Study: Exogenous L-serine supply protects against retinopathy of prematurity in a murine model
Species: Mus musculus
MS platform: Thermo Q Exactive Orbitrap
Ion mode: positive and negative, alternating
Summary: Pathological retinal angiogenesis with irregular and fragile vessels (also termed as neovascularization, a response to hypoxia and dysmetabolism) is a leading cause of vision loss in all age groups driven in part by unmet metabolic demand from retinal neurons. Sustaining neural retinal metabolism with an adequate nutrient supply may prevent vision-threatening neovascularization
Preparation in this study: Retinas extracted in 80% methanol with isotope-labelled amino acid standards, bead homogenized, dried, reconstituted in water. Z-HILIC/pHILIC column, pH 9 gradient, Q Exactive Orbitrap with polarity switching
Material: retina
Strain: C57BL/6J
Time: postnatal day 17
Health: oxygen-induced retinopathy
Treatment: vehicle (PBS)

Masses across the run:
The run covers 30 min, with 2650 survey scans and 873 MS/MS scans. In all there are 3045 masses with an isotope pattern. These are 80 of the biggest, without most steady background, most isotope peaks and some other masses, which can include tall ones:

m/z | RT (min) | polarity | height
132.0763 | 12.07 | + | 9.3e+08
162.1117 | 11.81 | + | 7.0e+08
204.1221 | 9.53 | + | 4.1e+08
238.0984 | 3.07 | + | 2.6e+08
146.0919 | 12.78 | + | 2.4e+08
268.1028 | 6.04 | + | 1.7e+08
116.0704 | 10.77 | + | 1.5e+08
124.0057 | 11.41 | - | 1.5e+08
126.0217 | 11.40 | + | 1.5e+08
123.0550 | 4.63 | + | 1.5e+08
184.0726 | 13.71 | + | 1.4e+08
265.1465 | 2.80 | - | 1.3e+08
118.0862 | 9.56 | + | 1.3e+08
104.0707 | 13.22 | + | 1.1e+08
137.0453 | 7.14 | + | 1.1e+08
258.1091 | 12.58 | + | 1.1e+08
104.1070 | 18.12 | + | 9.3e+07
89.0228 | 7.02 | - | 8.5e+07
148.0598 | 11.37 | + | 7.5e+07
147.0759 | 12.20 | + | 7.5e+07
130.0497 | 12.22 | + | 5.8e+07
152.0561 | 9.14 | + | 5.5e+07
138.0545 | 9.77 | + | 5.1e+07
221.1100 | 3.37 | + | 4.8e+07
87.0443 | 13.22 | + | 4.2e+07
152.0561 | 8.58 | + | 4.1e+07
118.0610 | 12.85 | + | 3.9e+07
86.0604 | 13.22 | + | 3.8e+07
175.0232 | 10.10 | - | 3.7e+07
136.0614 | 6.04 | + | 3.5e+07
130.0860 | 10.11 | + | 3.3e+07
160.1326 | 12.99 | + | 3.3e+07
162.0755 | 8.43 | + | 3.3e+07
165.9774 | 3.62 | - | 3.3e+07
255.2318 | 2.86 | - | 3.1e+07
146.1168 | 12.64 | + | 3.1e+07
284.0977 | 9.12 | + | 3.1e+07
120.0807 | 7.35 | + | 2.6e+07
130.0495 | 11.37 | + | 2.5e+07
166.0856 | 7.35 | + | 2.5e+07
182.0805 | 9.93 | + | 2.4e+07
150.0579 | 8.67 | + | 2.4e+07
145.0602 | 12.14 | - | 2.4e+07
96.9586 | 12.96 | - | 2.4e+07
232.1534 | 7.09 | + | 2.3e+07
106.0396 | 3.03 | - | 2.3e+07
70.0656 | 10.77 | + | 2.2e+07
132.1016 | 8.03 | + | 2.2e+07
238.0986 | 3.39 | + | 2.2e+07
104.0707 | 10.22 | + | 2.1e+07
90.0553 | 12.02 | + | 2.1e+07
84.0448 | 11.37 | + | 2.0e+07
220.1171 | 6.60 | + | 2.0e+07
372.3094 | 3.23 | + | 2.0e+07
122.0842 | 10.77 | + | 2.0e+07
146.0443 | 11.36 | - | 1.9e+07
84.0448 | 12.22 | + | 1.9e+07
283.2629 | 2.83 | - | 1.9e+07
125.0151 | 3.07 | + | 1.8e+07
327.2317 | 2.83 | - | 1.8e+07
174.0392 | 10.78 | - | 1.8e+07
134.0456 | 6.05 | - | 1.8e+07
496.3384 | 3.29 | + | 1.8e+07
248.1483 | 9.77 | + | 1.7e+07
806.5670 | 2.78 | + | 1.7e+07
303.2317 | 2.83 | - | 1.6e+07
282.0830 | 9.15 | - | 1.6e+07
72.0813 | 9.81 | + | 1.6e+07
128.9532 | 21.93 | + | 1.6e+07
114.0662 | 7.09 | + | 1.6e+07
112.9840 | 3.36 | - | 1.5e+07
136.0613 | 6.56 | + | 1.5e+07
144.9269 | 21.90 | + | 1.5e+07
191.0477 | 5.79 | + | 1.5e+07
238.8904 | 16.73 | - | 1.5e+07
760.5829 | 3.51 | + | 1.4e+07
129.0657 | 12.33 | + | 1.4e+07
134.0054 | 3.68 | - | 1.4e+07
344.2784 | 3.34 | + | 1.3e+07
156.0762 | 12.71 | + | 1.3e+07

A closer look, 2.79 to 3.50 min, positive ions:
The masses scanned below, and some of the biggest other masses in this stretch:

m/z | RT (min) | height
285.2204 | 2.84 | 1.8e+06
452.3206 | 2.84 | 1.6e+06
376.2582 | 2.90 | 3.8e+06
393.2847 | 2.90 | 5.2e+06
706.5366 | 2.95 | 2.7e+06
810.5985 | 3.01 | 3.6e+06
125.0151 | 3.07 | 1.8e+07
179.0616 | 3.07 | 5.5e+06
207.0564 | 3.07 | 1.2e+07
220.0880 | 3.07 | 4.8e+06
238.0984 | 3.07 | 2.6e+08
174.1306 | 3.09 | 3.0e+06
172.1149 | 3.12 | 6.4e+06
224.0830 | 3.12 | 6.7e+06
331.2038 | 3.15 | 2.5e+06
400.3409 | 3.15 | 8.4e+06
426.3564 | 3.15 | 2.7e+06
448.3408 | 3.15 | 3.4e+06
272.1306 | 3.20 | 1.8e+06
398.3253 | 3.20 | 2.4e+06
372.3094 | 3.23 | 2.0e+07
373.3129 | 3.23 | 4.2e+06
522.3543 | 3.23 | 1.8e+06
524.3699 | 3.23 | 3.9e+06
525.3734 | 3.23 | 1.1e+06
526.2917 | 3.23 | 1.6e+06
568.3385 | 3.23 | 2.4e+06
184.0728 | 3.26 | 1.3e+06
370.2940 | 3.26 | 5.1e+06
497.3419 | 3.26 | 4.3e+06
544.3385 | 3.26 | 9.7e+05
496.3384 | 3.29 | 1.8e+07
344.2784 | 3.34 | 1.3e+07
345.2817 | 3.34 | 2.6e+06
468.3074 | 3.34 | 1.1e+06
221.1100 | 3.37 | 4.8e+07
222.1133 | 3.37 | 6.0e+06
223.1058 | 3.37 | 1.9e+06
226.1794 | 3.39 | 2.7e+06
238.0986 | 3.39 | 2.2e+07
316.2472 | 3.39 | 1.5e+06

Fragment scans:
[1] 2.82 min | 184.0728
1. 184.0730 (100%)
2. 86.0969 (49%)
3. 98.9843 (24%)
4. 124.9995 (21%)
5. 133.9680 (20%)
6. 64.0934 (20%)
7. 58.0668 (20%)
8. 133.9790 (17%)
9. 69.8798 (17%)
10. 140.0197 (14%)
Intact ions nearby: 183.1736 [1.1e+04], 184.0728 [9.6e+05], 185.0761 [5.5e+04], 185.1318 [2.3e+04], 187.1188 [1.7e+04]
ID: Ion formula C5H15NO4P+; adduct and structure open. May be an in-source fragment.

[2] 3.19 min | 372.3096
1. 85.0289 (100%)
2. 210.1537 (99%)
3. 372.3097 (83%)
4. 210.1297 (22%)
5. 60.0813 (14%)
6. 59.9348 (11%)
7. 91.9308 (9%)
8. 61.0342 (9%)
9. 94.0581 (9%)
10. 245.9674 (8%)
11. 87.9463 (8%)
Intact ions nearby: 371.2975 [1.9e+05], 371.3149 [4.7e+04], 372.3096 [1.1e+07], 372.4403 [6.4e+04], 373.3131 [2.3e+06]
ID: Assigned product ions: 85.0289 C4H5O2+, 60.0813 C3H10N+. Best ion formula, uncertain: C21H42NO4+.

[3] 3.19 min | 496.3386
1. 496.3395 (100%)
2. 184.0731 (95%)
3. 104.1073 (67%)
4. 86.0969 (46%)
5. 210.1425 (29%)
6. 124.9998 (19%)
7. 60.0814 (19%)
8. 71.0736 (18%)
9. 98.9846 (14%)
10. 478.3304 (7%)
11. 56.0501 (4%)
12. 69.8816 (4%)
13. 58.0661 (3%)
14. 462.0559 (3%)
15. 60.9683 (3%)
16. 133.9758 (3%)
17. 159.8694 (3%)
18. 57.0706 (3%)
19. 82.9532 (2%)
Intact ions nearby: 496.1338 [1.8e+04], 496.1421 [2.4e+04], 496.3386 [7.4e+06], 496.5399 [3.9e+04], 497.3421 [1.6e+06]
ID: Assigned ions: 184.0731 C5H15NO4P+, 104.1073 C5H14NO+. Level 3: LPC 16:0 | C24H50NO7P | [M+H]+.

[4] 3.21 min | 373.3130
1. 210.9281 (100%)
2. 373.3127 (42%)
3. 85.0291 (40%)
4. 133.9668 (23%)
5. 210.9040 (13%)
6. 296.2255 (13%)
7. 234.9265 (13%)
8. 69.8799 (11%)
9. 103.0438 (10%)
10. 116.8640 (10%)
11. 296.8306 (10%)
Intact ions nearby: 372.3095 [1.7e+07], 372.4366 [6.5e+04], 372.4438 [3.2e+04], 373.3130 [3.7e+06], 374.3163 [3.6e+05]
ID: Best ion formula, uncertain: C21H42NO4+. The selected precursor is its M+1 isotope peak.

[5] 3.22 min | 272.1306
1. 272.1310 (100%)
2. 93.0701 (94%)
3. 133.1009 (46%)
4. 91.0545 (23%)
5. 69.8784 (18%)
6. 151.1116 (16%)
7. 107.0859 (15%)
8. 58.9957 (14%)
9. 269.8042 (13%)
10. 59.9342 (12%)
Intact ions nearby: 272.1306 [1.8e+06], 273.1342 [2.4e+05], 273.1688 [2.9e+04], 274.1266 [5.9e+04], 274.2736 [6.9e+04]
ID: Ion formula C13H22NO3S+; adduct and structure open. (p = 0.99)

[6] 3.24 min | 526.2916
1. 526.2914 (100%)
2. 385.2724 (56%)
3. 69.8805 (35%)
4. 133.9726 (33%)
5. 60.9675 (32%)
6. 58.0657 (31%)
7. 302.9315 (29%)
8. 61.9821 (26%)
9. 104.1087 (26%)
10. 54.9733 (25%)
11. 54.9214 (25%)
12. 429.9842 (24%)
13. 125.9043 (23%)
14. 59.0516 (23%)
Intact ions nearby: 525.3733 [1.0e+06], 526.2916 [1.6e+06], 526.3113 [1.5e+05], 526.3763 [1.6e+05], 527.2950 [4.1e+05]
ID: LPE 22:6, C27H44NO7P, [M+H]+; lysophosphatidylethanolamine by its class-specific fragments. Double-bond position and branching are not determined.

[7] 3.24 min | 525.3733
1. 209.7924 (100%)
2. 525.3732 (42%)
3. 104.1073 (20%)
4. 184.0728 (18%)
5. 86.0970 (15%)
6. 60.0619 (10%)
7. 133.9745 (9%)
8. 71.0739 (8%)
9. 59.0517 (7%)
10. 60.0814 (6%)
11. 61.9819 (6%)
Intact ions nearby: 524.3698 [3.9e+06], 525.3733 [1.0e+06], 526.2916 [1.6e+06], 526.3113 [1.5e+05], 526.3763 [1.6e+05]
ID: Best ion formula, uncertain: C26H55NO7P+. The selected precursor is its M+1 isotope peak.

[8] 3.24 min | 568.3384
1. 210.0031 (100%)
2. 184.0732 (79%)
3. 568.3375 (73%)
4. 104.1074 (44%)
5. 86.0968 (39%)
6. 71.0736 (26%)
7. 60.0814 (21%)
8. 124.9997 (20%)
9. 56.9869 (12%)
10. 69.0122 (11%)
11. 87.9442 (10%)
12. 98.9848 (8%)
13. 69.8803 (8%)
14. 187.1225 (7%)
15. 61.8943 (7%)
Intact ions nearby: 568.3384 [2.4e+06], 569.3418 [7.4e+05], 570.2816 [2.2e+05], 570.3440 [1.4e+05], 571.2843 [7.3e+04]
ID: Fragments are those of a lysophosphatidylcholine. Mass fits LPC 22:6, C30H50NO7P, as [M+H]+.

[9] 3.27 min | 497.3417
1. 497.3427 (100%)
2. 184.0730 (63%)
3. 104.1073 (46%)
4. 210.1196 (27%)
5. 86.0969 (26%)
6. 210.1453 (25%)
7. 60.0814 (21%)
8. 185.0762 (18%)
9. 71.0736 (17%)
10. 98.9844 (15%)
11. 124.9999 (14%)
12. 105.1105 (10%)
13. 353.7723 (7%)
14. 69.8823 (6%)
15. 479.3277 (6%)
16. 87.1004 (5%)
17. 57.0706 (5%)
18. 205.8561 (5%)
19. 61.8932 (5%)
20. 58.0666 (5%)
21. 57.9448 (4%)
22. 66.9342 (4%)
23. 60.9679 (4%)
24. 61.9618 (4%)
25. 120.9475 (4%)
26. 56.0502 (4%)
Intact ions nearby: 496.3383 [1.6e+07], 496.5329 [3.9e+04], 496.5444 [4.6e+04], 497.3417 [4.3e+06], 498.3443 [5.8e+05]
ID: Ion formula C24H51NO7P+; adduct and structure open. The selected precursor is its M+1 isotope peak. (p = 0.98)

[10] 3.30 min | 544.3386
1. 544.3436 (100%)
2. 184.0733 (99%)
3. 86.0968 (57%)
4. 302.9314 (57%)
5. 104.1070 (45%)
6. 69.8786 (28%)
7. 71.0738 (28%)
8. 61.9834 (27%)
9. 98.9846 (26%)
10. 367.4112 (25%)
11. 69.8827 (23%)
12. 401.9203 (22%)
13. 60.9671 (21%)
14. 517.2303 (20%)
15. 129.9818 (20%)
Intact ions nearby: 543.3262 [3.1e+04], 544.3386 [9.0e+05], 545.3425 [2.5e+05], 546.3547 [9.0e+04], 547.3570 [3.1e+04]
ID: Ion formula C28H51NO7P+; adduct and structure open. (p = 0.96) Likely class: Glycerophospholipids.

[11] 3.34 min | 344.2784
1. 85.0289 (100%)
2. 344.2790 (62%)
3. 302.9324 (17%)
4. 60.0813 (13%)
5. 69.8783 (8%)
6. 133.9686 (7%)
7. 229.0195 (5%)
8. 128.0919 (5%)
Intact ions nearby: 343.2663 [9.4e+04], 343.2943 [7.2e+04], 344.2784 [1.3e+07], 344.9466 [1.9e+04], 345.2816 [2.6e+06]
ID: Ion formula C19H38NO4+; adduct and structure open. (p = 0.99)

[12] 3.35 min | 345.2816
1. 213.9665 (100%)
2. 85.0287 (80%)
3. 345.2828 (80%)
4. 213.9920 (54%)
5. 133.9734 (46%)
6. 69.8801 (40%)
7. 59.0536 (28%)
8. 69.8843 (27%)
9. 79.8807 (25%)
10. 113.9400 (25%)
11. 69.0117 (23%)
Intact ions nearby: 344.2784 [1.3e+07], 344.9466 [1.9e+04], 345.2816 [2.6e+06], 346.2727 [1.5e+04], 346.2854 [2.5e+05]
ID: Best ion formula, uncertain: C19H38NO4+. The selected precursor is its M+1 isotope peak.

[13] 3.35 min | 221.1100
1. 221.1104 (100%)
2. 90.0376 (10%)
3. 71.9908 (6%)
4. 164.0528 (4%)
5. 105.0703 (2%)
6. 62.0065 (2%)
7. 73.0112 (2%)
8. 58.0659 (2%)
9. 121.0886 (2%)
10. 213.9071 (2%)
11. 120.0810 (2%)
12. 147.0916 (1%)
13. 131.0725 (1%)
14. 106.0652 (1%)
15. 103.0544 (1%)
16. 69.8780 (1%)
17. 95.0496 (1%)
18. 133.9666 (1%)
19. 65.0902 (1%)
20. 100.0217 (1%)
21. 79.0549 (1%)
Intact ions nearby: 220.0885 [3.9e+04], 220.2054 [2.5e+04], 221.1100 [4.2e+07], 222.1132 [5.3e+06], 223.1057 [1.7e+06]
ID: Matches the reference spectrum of Xylazine. Formula C12H16N2S, ion [M+H]+, structure Cc1cccc(C)c1NC1=NCCCS1.

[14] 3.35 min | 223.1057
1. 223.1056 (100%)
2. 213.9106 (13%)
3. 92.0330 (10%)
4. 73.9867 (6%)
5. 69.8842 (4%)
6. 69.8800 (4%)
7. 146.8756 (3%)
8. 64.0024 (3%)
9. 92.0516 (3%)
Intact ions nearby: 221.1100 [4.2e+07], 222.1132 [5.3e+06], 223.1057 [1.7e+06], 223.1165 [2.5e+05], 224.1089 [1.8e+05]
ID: Best ion formula, uncertain: C12H17N2S+. The selected precursor is its M+2 isotope peak.

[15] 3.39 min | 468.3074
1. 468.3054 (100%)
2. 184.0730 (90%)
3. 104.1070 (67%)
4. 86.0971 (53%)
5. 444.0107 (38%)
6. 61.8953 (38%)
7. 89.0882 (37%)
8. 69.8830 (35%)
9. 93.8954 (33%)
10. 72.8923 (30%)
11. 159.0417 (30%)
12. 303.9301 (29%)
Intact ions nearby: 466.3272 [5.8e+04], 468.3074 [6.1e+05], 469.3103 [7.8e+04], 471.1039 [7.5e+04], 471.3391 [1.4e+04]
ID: Assigned ions: 184.0730 C5H15NO4P+, 104.1070 C5H14NO+, 86.0971 C5H12N+. lysophosphatidylcholine; LPC 14:0; C22H46NO7P; [M+H]+.

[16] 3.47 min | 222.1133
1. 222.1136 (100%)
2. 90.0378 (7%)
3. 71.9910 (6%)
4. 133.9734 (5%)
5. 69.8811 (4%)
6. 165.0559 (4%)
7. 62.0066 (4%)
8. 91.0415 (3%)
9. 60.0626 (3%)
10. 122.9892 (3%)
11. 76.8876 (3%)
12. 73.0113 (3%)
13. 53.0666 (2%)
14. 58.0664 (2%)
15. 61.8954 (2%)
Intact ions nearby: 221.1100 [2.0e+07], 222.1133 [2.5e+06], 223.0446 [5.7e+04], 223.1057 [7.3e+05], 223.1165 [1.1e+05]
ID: Ion formula C12H17N2S+; adduct and structure open. The selected precursor is its M+1 isotope peak.

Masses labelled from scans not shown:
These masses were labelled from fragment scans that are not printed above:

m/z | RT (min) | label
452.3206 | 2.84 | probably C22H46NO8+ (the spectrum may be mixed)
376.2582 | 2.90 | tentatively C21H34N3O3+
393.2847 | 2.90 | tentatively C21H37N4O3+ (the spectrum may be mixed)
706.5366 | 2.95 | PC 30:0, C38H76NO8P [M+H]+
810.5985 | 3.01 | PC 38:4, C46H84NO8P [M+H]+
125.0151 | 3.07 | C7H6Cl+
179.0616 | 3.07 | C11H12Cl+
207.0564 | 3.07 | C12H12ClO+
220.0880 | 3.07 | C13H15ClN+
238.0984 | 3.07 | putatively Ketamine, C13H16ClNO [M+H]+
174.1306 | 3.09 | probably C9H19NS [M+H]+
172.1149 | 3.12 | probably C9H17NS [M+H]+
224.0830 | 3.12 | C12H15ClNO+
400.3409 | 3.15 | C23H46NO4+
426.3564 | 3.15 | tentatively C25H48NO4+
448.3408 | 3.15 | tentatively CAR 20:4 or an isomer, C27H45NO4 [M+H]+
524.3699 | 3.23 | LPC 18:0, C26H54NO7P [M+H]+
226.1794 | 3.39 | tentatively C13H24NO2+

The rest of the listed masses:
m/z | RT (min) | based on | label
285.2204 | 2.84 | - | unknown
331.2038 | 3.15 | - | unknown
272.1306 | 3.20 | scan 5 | C13H22NO3S+
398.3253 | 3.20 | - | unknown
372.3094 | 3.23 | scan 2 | tentatively C21H42NO4+
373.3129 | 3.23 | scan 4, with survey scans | probably an isotope peak of 372.3094
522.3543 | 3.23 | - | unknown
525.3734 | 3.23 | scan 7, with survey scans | probably an isotope peak of 524.3699
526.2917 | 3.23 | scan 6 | LPE 22:6, C27H44NO7P [M+H]+
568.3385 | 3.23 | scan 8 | LPC 22:6, C30H50NO7P [M+H]+
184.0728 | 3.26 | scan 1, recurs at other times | probably C5H15NO4P+ (perhaps background, or a peak's tail)
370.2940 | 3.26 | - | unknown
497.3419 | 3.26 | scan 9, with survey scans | probably an isotope peak of 496.3384
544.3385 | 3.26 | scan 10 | C28H51NO7P+
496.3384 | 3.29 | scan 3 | LPC 16:0, C24H50NO7P [M+H]+
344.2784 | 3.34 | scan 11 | C19H38NO4+
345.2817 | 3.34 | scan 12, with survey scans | probably an isotope peak of 344.2784
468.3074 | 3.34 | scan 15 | LPC 14:0, C22H46NO7P [M+H]+
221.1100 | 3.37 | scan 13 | putatively Xylazine, C12H16N2S [M+H]+
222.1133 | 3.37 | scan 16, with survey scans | probably an isotope peak of 221.1100
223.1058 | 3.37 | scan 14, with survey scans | probably an isotope peak of 221.1100
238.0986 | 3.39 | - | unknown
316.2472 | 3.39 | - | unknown